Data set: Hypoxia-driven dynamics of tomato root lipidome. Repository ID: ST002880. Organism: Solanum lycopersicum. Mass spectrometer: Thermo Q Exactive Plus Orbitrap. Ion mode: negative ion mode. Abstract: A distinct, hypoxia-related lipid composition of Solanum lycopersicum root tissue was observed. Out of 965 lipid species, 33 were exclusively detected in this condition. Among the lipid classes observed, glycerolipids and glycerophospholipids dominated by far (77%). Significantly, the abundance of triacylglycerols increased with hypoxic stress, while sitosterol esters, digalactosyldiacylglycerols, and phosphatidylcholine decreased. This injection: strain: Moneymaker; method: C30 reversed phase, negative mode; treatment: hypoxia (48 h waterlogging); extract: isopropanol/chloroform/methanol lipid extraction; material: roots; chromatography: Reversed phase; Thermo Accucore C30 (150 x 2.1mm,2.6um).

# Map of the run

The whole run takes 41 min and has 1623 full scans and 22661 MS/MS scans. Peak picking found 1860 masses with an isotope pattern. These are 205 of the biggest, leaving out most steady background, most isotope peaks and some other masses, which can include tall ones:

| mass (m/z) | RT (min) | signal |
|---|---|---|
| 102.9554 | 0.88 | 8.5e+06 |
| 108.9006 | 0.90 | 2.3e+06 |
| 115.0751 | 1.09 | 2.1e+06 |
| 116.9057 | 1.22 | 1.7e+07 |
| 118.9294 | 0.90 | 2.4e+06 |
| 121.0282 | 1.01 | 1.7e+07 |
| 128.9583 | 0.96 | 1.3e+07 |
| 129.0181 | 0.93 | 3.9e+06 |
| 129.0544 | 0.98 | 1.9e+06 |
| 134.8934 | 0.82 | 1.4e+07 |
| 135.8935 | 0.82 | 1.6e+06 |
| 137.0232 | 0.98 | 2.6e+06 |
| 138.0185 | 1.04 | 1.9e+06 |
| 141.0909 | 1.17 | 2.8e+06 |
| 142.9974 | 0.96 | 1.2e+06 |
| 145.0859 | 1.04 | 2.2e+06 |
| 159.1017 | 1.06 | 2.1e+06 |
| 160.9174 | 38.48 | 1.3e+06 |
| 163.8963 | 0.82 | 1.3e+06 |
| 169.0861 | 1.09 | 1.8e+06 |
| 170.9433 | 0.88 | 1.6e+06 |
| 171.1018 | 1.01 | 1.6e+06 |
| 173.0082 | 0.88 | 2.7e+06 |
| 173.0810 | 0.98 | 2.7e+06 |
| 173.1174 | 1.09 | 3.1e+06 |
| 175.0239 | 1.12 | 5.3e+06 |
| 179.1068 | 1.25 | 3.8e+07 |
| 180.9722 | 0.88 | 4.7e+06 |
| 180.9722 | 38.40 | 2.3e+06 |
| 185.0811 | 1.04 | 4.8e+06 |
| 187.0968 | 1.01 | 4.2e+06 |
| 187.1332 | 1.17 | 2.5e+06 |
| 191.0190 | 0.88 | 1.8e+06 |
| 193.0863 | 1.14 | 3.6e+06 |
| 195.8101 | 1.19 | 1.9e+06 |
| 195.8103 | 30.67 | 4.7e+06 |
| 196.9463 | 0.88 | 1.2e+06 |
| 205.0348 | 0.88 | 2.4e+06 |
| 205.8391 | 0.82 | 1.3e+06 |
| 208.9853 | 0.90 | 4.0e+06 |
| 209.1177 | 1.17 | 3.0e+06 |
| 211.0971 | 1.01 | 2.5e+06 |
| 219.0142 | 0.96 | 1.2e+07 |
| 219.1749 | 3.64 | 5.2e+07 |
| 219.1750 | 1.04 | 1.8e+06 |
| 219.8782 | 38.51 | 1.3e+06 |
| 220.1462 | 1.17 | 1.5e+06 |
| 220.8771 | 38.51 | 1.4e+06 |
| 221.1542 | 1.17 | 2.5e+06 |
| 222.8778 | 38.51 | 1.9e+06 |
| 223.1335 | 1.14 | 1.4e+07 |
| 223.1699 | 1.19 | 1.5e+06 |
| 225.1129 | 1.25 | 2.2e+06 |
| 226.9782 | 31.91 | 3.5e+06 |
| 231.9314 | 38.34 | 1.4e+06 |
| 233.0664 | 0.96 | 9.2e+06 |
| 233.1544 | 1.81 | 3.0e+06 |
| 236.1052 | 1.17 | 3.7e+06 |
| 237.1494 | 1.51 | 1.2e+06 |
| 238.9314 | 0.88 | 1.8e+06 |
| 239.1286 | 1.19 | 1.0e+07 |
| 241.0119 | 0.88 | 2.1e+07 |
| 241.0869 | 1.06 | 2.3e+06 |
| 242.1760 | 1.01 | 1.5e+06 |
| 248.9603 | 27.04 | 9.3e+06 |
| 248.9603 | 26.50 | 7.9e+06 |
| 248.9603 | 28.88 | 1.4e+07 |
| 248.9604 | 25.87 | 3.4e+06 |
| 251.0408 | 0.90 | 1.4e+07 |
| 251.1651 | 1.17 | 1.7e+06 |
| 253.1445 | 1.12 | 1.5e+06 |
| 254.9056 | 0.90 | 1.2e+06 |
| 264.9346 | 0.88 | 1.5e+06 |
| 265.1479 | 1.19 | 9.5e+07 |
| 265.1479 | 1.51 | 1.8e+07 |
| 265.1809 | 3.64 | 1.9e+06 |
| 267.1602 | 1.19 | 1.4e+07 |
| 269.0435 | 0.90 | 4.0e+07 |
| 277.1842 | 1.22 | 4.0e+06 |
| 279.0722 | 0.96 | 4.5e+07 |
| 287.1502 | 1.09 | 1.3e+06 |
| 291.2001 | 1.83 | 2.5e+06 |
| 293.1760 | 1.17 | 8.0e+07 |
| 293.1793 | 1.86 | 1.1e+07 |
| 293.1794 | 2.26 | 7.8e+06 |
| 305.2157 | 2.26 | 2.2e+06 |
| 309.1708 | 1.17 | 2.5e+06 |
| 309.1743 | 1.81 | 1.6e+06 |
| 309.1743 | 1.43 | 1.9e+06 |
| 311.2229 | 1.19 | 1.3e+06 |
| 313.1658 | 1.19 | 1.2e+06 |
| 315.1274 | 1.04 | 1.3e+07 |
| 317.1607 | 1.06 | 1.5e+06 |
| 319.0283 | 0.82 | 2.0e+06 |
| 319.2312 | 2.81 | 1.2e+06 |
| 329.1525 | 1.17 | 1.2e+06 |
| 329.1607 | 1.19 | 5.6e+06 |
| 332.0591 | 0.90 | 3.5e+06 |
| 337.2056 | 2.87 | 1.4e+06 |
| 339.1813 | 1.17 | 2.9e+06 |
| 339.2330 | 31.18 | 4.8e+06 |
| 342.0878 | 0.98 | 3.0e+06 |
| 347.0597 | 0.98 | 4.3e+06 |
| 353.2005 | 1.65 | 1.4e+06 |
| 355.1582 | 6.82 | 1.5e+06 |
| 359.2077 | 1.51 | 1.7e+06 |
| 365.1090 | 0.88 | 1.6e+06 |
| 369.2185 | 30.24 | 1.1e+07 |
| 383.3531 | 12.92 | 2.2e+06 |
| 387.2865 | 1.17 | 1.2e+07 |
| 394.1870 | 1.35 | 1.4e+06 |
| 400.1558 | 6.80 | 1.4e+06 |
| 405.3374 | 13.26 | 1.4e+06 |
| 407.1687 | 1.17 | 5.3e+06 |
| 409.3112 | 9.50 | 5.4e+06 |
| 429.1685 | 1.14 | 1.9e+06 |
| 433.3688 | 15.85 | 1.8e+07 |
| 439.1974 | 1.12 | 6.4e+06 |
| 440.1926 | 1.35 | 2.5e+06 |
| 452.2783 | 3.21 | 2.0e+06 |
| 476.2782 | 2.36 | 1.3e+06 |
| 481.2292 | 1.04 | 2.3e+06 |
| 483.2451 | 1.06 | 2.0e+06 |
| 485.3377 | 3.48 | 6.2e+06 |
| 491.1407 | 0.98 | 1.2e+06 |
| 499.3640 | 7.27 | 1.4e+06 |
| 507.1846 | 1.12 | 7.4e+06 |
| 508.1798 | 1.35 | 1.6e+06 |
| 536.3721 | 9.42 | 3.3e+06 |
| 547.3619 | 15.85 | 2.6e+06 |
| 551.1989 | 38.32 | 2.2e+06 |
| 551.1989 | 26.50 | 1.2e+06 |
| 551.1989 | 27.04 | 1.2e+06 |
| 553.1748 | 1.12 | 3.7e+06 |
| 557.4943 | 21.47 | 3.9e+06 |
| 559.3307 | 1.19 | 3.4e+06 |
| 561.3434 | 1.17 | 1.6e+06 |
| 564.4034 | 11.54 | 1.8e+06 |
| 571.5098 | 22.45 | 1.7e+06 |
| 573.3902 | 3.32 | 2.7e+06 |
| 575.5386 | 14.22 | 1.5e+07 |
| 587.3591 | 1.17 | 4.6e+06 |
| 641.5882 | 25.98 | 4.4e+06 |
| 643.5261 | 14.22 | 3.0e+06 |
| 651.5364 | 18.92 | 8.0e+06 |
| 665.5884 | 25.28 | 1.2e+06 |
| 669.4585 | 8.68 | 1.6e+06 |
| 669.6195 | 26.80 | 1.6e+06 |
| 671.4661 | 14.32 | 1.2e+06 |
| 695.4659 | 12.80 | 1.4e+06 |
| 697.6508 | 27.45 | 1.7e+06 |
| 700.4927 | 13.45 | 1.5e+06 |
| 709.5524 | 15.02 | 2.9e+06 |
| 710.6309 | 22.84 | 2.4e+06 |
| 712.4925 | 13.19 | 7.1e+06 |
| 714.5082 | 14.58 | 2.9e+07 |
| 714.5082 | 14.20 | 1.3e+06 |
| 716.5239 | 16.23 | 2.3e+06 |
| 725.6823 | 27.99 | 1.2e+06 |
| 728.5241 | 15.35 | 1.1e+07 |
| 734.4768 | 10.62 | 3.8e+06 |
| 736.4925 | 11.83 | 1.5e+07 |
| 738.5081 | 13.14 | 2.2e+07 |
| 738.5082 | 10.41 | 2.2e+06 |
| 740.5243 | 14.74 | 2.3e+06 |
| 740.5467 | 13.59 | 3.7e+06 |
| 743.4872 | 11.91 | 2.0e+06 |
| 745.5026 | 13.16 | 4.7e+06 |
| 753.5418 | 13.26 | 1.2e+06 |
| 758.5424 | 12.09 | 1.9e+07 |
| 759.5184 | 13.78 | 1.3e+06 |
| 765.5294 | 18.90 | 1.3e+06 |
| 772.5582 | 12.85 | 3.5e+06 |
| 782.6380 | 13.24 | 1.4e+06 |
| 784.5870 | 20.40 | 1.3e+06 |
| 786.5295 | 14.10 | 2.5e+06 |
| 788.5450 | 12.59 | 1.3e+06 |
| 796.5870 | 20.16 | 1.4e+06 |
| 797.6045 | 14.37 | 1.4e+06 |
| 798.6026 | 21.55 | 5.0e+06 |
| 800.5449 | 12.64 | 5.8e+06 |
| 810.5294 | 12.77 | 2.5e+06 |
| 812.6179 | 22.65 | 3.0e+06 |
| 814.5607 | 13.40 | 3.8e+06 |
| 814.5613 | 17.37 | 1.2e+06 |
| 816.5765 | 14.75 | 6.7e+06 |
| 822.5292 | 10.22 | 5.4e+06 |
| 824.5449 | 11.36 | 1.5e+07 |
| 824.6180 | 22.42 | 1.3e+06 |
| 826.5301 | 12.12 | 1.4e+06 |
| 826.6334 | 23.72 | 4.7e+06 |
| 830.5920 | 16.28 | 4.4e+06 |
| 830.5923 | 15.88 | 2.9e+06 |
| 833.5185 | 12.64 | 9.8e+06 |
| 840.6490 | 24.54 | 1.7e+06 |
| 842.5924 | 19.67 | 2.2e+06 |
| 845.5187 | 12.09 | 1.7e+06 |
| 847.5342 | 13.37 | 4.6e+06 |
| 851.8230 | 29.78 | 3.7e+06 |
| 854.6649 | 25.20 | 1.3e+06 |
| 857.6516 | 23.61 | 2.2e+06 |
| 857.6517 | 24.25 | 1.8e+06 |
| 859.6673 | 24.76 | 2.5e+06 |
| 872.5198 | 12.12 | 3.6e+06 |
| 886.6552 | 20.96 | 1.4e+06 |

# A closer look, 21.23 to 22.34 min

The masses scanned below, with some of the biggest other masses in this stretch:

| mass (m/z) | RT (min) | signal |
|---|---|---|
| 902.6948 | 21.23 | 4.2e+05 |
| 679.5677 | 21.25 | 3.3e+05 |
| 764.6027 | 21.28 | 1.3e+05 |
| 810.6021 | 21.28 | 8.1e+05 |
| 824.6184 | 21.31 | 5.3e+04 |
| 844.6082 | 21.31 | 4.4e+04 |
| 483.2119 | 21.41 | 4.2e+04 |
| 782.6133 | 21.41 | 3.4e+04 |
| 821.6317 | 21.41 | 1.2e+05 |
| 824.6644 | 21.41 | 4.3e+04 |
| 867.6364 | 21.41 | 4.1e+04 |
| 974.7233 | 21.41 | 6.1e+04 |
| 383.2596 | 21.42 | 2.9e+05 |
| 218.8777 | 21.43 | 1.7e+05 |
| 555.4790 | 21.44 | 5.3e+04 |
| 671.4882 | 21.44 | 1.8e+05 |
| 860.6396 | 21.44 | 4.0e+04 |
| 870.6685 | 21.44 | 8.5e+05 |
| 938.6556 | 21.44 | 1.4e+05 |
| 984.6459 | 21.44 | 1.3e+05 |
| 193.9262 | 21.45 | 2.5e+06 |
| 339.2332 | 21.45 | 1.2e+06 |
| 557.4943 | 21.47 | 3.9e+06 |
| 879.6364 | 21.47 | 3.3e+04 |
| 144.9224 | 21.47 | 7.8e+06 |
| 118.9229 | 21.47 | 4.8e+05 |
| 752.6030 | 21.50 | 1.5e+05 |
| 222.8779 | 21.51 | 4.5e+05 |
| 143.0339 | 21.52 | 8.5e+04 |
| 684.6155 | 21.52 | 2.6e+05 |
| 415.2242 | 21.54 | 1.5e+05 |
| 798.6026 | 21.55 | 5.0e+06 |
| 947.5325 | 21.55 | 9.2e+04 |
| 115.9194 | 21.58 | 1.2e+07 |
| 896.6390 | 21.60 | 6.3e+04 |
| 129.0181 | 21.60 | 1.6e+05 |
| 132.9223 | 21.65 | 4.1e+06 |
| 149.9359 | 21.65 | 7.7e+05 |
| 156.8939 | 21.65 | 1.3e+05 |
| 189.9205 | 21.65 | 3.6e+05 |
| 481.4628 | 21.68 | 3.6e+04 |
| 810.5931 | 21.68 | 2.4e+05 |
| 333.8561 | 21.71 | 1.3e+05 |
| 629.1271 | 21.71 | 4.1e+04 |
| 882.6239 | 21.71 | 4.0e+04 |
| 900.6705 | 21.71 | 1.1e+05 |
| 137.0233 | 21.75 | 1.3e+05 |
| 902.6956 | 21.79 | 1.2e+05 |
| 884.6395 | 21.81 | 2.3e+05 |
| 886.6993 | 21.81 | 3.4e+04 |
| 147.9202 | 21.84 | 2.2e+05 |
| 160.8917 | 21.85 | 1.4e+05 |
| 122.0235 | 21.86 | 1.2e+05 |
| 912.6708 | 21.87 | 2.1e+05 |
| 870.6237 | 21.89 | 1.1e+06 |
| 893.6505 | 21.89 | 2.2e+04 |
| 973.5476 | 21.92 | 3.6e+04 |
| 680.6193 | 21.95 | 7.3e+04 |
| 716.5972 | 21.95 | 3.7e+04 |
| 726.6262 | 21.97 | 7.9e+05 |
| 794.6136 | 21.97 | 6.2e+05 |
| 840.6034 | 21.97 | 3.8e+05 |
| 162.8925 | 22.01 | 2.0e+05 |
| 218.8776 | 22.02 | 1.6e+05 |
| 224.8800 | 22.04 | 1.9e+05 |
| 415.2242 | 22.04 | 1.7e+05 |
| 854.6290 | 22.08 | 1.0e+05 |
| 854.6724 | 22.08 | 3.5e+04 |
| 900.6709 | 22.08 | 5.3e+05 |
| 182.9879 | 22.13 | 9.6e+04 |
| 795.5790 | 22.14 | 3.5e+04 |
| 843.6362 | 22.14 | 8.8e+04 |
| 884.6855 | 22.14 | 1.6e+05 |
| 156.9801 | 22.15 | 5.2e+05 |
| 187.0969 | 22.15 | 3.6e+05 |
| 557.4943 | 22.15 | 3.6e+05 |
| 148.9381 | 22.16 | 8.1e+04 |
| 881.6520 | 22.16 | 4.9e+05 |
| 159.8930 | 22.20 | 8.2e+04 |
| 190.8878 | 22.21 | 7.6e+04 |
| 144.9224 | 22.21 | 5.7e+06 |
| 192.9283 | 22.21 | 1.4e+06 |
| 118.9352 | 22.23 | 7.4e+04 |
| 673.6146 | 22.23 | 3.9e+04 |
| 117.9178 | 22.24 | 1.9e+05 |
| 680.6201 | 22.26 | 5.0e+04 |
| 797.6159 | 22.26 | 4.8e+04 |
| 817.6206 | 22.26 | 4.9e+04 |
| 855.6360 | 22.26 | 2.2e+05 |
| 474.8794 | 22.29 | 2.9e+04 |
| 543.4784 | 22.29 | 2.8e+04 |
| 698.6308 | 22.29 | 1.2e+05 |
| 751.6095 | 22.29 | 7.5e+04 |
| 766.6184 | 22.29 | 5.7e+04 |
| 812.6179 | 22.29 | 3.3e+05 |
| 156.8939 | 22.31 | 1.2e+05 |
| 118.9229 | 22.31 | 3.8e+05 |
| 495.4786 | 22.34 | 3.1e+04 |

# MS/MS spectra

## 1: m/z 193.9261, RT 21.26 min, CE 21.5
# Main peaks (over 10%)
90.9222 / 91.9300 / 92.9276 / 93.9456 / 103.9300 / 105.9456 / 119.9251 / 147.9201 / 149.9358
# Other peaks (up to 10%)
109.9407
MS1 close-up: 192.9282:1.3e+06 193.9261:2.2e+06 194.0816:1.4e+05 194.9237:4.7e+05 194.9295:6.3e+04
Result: Likely inorganic or metal-containing ion. Estimated probability 0.80.

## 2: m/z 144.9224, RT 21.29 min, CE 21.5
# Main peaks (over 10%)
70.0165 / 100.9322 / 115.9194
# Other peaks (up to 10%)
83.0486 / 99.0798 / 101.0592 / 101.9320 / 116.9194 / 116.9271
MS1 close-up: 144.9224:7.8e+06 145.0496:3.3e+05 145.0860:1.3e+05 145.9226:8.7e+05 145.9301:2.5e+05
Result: Likely inorganic or metal-containing ion. Estimated probability 0.80.

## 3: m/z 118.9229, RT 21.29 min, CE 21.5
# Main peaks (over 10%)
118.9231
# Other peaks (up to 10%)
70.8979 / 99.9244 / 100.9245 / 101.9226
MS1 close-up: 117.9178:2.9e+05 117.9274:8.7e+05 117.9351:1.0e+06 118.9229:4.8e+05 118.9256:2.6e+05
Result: Likely inorganic or metal-containing ion. Estimated probability 0.65. The spectrum may be mixed.

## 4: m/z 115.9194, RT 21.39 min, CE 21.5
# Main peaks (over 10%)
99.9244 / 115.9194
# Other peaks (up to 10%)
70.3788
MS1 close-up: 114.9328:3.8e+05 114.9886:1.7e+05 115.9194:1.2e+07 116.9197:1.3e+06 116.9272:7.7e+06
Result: Likely inorganic or metal-containing ion. This scan alone may not settle the call. Estimated probability 0.78.

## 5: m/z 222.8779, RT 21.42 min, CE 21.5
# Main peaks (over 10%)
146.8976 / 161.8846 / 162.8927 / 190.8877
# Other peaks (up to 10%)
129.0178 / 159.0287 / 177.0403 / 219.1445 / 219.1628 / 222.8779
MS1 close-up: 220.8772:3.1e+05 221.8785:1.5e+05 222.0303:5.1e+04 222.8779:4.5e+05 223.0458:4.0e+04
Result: Likely inorganic or metal-containing ion. Estimated probability 0.80.

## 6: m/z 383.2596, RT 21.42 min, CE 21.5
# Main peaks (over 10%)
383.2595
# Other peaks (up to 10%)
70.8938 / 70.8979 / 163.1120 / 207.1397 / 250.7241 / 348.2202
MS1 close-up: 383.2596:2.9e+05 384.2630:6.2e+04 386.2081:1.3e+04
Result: Likely formula C25H36O3 ([M-H]-, ion C25H35O3-).

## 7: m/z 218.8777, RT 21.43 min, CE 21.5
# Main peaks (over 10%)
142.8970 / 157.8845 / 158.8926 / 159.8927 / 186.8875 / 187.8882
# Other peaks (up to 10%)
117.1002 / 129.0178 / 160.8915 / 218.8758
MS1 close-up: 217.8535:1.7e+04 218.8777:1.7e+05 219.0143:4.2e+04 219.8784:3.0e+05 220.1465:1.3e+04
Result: Likely inorganic or metal-containing ion. Estimated probability 0.80.

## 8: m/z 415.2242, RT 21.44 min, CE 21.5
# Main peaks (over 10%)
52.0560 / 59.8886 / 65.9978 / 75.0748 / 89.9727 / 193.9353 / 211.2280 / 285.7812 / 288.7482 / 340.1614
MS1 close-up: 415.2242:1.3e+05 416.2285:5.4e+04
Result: Best ion formula, uncertain: C23H31N2O5-. This ion alone may not settle the call. Much of the strong signal is not assigned to this ion.

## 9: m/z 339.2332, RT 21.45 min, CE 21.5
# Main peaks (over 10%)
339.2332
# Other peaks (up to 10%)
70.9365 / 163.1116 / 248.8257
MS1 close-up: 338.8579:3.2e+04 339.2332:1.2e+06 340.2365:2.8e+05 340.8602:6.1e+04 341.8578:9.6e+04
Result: Best ion formula, uncertain: C23H31O2-.

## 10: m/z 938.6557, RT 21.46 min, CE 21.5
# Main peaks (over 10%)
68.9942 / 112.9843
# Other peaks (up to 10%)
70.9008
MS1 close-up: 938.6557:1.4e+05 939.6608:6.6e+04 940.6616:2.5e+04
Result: Best ion formula, uncertain: C50H93NNaO13-. This ion alone may not settle the call.

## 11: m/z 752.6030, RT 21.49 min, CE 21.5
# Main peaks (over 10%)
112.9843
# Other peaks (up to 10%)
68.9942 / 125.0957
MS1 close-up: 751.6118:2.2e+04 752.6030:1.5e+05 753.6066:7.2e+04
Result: Best ion formula, uncertain: C42H83NNaO8-. This ion alone may not settle the call.

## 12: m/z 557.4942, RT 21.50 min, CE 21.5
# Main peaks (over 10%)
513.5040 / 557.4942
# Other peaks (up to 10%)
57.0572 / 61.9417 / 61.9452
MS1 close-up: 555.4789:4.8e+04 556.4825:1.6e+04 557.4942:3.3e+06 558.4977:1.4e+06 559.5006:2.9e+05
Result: Likely formula C37H66O3 ([M-H]-, ion C37H65O3-). Estimated probability 0.85.
Peak formulas, by exact mass: m/z 557.4942 C37H65O3- (precursor); m/z 513.5040 C36H65O-

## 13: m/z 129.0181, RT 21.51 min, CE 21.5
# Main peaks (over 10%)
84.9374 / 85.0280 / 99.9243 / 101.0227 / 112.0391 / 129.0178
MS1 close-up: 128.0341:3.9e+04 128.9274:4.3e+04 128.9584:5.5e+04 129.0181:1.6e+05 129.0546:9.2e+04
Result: Likely inorganic or metal-containing ion. This scan alone may not settle the call. Estimated probability 0.78. The spectrum may be mixed.

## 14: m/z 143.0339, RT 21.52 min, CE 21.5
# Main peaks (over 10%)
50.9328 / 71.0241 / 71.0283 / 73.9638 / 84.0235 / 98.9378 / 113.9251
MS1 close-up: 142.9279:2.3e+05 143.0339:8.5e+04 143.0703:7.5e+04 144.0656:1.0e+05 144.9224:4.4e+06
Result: Likely inorganic or metal-containing ion. This scan alone may not settle the call. Estimated probability 0.78. The spectrum may be mixed.

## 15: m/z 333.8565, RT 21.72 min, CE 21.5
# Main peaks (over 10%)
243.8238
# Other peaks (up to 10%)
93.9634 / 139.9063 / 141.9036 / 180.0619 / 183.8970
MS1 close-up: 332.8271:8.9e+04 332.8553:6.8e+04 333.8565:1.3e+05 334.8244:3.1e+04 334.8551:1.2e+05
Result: Likely inorganic or metal-containing ion. Estimated probability 0.80.

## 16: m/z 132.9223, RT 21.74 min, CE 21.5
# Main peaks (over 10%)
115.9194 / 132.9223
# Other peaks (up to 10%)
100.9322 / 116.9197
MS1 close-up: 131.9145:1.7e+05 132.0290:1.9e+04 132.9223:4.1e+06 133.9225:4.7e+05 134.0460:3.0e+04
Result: Likely inorganic or metal-containing ion. This scan alone may not settle the call. Estimated probability 0.78.

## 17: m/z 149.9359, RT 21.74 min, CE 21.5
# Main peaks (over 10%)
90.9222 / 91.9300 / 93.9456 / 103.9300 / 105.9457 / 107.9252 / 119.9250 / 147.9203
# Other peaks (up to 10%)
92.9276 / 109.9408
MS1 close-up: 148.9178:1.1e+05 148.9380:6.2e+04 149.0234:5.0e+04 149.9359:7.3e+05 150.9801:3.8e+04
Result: Likely inorganic or metal-containing ion. Estimated probability 0.80.

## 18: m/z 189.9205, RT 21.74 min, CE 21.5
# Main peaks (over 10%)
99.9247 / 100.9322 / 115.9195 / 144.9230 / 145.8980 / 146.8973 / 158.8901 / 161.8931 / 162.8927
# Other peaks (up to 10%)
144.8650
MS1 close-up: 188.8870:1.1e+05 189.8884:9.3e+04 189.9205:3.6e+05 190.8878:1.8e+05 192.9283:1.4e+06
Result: Likely inorganic or metal-containing ion. Estimated probability 0.80.

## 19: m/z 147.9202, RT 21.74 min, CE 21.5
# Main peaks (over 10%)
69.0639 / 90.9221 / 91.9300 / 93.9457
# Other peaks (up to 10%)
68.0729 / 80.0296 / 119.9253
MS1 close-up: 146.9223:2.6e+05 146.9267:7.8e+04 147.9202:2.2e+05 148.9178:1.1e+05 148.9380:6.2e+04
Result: Likely inorganic or metal-containing ion. Estimated probability 0.80.

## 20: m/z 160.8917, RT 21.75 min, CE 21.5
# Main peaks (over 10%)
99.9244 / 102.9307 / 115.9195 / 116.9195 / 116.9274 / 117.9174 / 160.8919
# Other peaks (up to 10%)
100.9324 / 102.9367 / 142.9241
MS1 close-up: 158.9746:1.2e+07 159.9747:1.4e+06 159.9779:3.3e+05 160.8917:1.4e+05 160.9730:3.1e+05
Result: Likely inorganic or metal-containing ion. Estimated probability 0.80. The spectrum may be mixed.

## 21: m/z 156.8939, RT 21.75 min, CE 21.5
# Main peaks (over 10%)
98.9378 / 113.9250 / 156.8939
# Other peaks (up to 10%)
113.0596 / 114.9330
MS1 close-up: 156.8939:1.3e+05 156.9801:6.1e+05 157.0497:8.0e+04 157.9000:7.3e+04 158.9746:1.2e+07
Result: Likely inorganic or metal-containing ion. Estimated probability 0.80. The spectrum may be mixed.

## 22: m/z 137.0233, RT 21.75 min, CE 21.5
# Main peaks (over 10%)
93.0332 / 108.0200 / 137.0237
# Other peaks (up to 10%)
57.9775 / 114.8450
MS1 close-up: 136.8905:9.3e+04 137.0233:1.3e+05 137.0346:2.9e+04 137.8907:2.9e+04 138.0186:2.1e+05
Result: Likely inorganic or metal-containing ion. This scan alone may not settle the call. Estimated probability 0.78. The spectrum may be mixed.

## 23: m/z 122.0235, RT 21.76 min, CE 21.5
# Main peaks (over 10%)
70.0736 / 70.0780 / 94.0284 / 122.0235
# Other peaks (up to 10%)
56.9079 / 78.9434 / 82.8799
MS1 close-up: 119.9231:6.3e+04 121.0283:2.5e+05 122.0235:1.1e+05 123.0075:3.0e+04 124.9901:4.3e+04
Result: Likely inorganic or metal-containing ion. This scan alone may not settle the call. Estimated probability 0.78.

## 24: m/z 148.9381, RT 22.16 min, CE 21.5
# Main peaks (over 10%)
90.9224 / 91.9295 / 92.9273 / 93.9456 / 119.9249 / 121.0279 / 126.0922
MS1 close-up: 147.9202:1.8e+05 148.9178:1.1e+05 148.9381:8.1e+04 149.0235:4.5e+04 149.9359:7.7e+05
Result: Likely inorganic or metal-containing ion. Estimated probability 0.80. The spectrum may be mixed.

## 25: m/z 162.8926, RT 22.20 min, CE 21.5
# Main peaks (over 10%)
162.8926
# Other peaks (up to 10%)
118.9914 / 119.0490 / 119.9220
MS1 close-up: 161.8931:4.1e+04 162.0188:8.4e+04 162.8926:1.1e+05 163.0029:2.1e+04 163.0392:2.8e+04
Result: Likely inorganic or metal-containing ion. This scan alone may not settle the call. Estimated probability 0.78.

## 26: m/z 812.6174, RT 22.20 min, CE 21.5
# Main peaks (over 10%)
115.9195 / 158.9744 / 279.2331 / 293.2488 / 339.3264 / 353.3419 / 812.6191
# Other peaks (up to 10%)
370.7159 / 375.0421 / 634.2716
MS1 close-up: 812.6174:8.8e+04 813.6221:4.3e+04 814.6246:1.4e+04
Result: Likely formula C46H88NO8P ([M-H]-, ion C46H87NO8P-). Estimated probability 0.97. Class: Glycerophospholipids.
Peak formulas, by exact mass: m/z 812.6191 C46H87NO8P- (precursor); m/z 353.3419 C23H45O2-; m/z 339.3264 C22H43O2-; m/z 293.2488 C19H33O2-; m/z 279.2331 C18H31O2-

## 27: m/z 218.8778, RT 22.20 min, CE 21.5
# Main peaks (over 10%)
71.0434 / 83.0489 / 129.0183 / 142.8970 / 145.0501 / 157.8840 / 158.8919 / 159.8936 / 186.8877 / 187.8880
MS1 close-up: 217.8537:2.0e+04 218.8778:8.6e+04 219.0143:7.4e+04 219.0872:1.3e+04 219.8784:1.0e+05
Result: Likely inorganic or metal-containing ion. Estimated probability 0.80. The spectrum may be mixed.

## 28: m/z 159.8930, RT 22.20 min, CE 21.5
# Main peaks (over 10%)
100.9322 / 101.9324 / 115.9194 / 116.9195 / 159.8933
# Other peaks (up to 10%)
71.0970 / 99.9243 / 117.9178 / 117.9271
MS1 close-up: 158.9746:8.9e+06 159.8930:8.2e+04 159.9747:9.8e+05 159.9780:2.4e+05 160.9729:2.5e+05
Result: Likely inorganic or metal-containing ion. Estimated probability 0.80. The spectrum may be mixed.

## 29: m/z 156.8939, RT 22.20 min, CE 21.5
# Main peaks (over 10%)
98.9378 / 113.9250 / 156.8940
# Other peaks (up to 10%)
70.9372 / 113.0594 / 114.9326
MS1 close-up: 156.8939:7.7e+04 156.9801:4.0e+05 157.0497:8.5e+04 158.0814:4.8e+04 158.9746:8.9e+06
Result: Likely inorganic or metal-containing ion. Estimated probability 0.80. The spectrum may be mixed.

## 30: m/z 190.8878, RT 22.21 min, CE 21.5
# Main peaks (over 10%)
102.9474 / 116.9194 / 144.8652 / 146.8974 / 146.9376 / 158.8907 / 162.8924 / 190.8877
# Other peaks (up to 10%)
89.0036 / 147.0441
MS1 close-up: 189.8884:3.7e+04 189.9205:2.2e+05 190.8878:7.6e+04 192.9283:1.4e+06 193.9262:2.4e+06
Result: Likely inorganic or metal-containing ion. Estimated probability 0.80. The spectrum may be mixed.

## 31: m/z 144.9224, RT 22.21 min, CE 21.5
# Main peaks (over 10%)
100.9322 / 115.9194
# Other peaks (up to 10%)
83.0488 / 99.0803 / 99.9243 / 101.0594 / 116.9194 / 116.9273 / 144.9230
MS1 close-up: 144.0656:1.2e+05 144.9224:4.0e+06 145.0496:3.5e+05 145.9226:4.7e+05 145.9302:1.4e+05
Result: Likely inorganic or metal-containing ion. Estimated probability 0.80.

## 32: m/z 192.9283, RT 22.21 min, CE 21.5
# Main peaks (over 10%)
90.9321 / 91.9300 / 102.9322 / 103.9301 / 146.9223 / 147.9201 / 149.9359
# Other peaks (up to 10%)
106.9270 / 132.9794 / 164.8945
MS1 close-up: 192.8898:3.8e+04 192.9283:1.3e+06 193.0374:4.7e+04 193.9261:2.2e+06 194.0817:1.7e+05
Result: Likely inorganic or metal-containing ion. Estimated probability 0.80.

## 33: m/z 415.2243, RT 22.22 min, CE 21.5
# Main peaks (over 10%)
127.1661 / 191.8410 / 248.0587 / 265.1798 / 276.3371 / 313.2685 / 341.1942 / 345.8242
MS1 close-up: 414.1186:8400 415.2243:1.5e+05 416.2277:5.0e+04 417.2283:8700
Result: Best ion formula, uncertain: C23H31N2O5-. This ion alone may not settle the call. Much of the strong signal is not assigned to this ion.

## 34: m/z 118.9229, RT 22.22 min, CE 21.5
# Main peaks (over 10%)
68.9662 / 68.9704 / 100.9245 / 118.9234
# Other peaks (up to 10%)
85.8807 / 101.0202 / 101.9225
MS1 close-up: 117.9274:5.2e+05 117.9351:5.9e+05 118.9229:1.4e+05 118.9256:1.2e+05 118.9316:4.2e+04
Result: Likely inorganic or metal-containing ion. Estimated probability 0.80. The spectrum may be mixed.

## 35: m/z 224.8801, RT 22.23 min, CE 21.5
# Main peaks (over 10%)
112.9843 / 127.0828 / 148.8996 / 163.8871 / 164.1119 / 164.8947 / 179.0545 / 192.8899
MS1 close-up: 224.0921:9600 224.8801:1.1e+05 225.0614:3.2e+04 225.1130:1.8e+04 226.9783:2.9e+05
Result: Likely inorganic or metal-containing ion. Estimated probability 0.80.

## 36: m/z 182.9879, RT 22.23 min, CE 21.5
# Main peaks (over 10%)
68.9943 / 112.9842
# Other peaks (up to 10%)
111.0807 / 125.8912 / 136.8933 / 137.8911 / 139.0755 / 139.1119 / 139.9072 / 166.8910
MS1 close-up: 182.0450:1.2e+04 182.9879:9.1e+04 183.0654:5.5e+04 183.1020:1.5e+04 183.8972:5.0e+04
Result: Likely inorganic or metal-containing ion. Estimated probability 0.80.

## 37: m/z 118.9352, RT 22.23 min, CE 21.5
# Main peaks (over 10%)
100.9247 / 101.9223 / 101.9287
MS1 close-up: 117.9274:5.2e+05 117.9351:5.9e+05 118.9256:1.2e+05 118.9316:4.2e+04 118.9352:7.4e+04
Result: Likely inorganic or metal-containing ion. Estimated probability 0.80. The spectrum may be mixed.

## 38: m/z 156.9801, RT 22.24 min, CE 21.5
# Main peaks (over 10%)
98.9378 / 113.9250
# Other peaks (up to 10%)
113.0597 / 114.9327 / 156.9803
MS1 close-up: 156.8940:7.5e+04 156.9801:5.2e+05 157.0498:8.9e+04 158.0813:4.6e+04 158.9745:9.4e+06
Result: Likely inorganic or metal-containing ion. Estimated probability 0.80.

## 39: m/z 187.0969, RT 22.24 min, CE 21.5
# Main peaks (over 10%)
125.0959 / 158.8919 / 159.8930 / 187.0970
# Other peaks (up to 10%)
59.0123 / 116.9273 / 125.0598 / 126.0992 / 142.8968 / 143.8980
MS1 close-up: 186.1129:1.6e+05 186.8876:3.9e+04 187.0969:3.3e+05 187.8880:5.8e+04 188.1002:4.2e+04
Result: Likely inorganic or metal-containing ion. This scan alone may not settle the call. Estimated probability 0.78.

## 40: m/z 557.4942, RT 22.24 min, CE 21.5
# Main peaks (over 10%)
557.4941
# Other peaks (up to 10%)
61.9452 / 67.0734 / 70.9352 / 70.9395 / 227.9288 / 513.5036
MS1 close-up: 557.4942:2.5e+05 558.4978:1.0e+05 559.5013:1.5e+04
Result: Likely formula C37H66O3 ([M-H]-, ion C37H65O3-).

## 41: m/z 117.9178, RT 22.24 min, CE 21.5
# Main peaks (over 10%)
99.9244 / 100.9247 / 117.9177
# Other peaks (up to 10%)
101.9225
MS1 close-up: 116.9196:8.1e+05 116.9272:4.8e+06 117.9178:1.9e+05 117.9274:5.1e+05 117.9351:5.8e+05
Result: Likely inorganic or metal-containing ion. This scan alone may not settle the call. Estimated probability 0.77. The spectrum may be mixed.

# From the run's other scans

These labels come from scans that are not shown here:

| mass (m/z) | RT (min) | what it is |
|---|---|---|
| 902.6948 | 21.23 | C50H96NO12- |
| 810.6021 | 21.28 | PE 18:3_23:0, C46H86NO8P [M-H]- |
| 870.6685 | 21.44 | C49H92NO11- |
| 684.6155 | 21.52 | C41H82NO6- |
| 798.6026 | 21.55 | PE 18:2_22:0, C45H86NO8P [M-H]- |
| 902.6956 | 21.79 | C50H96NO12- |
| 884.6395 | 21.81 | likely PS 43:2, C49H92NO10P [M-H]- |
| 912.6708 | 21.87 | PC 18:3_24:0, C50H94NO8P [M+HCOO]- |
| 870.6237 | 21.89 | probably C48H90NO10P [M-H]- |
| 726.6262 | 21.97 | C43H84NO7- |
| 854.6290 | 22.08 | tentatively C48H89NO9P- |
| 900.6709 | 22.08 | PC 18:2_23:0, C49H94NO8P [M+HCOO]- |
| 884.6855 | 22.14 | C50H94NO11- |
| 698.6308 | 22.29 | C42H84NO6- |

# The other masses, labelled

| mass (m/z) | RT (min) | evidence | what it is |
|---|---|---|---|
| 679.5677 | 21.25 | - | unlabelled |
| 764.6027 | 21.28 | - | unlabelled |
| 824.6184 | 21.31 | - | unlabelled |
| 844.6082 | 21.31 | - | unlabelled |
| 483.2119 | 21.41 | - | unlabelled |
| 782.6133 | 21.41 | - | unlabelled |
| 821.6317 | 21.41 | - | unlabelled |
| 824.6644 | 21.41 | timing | probably [M-H]- of the molecule that gives 870.6685 (C48H91NO9) |
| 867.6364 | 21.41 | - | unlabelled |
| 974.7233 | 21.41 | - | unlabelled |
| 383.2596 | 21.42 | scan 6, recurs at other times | probably C25H36O3 [M-H]- (perhaps background, or a peak's tail) |
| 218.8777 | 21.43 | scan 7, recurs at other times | probably an inorganic or metal-containing ion (perhaps background, or a peak's tail) |
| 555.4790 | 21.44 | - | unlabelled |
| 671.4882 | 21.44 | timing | probably [M+CF3COO]- of the molecule that gives 557.4943 (C37H66O3) |
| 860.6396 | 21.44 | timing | probably [M+Cl]- of the molecule that gives 870.6685 (C48H91NO9) |
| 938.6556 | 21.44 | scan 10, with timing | probably [M+HCOO+HCOONa]- of the molecule that gives 870.6685 (C48H91NO9) |
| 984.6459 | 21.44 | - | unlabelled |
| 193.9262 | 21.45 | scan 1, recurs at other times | probably an inorganic or metal-containing ion (perhaps background, or a peak's tail) |
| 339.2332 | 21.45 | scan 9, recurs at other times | tentatively C23H31O2- (perhaps background, or a peak's tail) |
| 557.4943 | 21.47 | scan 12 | probably C37H66O3 [M-H]- |
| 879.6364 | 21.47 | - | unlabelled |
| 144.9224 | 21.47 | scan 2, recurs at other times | probably an inorganic or metal-containing ion (perhaps background, or a peak's tail) |
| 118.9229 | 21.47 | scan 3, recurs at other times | probably an inorganic or metal-containing ion (perhaps background, or a peak's tail) |
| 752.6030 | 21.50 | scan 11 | tentatively C42H83NNaO8- |
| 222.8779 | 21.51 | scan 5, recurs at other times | probably an inorganic or metal-containing ion (perhaps background, or a peak's tail) |
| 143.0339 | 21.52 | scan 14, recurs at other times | probably an inorganic or metal-containing ion (perhaps background, or a peak's tail) |
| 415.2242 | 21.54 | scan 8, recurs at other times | tentatively C23H31N2O5- (the spectrum may be mixed) (perhaps background, or a peak's tail) |
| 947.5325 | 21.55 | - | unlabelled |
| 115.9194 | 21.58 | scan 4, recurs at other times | probably an inorganic or metal-containing ion (perhaps background, or a peak's tail) |
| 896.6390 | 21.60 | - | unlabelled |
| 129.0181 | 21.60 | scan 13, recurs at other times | probably an inorganic or metal-containing ion (perhaps background, or a peak's tail) |
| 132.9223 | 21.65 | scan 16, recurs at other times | probably an inorganic or metal-containing ion (perhaps background, or a peak's tail) |
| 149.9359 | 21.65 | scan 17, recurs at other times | probably an inorganic or metal-containing ion (perhaps background, or a peak's tail) |
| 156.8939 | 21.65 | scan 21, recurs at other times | probably an inorganic or metal-containing ion (perhaps background, or a peak's tail) |
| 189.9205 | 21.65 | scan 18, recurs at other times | probably an inorganic or metal-containing ion (perhaps background, or a peak's tail) |
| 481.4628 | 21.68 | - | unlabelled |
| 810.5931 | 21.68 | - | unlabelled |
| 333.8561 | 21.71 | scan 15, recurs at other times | probably an inorganic or metal-containing ion (perhaps background, or a peak's tail) |
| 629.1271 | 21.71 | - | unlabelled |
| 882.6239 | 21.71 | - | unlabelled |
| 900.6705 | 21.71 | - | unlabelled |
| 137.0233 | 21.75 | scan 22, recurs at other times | probably an inorganic or metal-containing ion (perhaps background, or a peak's tail) |
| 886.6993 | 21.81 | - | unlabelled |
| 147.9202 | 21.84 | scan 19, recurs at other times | probably an inorganic or metal-containing ion (perhaps background, or a peak's tail) |
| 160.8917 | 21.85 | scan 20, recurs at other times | probably an inorganic or metal-containing ion (perhaps background, or a peak's tail) |
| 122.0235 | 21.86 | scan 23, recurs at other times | probably an inorganic or metal-containing ion (perhaps background, or a peak's tail) |
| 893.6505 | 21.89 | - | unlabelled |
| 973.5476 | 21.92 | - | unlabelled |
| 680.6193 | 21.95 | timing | probably [M-H]- of the molecule that gives 726.6262 (C42H83NO5) |
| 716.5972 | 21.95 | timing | probably [M+Cl]- of the molecule that gives 726.6262 (C42H83NO5) |
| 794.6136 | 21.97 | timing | probably [M+HCOO+HCOONa]- of the molecule that gives 726.6262 (C42H83NO5) |
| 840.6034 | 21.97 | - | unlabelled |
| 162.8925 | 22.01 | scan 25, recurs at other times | probably an inorganic or metal-containing ion (perhaps background, or a peak's tail) |
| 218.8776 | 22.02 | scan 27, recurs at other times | probably an inorganic or metal-containing ion (perhaps background, or a peak's tail) |
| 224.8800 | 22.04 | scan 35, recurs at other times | probably an inorganic or metal-containing ion (perhaps background, or a peak's tail) |
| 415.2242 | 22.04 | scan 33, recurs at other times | tentatively C23H31N2O5- (the spectrum may be mixed) (perhaps background, or a peak's tail) |
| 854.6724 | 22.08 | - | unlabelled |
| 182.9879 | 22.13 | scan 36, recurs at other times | probably an inorganic or metal-containing ion (perhaps background, or a peak's tail) |
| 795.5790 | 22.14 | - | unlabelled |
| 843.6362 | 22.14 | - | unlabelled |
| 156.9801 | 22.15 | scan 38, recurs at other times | probably an inorganic or metal-containing ion (perhaps background, or a peak's tail) |
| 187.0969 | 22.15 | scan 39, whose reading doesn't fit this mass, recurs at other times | unlabelled (perhaps background, or a peak's tail) |
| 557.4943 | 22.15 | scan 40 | probably C37H66O3 [M-H]- |
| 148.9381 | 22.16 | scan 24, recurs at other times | probably an inorganic or metal-containing ion (perhaps background, or a peak's tail) |
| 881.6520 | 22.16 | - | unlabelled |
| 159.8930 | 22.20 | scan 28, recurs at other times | probably an inorganic or metal-containing ion (perhaps background, or a peak's tail) |
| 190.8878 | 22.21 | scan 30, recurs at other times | probably an inorganic or metal-containing ion (perhaps background, or a peak's tail) |
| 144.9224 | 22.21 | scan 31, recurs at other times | probably an inorganic or metal-containing ion (perhaps background, or a peak's tail) |
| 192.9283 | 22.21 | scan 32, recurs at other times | probably an inorganic or metal-containing ion (perhaps background, or a peak's tail) |
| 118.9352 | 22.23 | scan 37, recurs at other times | probably an inorganic or metal-containing ion (perhaps background, or a peak's tail) |
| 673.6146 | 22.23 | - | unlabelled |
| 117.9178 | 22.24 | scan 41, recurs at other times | probably an inorganic or metal-containing ion (perhaps background, or a peak's tail) |
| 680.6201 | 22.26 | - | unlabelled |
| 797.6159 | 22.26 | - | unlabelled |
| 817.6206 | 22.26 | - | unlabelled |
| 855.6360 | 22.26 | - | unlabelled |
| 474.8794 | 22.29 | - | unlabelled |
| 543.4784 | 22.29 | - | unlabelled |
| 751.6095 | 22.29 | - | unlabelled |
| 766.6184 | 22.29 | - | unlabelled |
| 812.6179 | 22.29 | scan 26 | probably C46H88NO8P [M-H]- |
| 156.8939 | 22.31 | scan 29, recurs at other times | probably an inorganic or metal-containing ion (perhaps background, or a peak's tail) |
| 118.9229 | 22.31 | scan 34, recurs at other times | probably an inorganic or metal-containing ion (perhaps background, or a peak's tail) |
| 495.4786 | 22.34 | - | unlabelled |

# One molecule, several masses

- At 21.44 min, 4 masses probably come from one molecule, C48H91NO9: 870.6685 [M+HCOO]-, 824.6644 [M-H]-, 860.6396 [M+Cl]- and 938.6556 [M+HCOO+HCOONa]-.
- At 21.47 min, 2 masses probably come from one molecule, C37H66O3: 557.4943 [M-H]- and 671.4882 [M+CF3COO]-.
- At 21.97 min, 4 masses probably come from one molecule, C42H83NO5: 726.6262 [M+HCOO]-, 680.6193 [M-H]-, 716.5972 [M+Cl]- and 794.6136 [M+HCOO+HCOONa]-.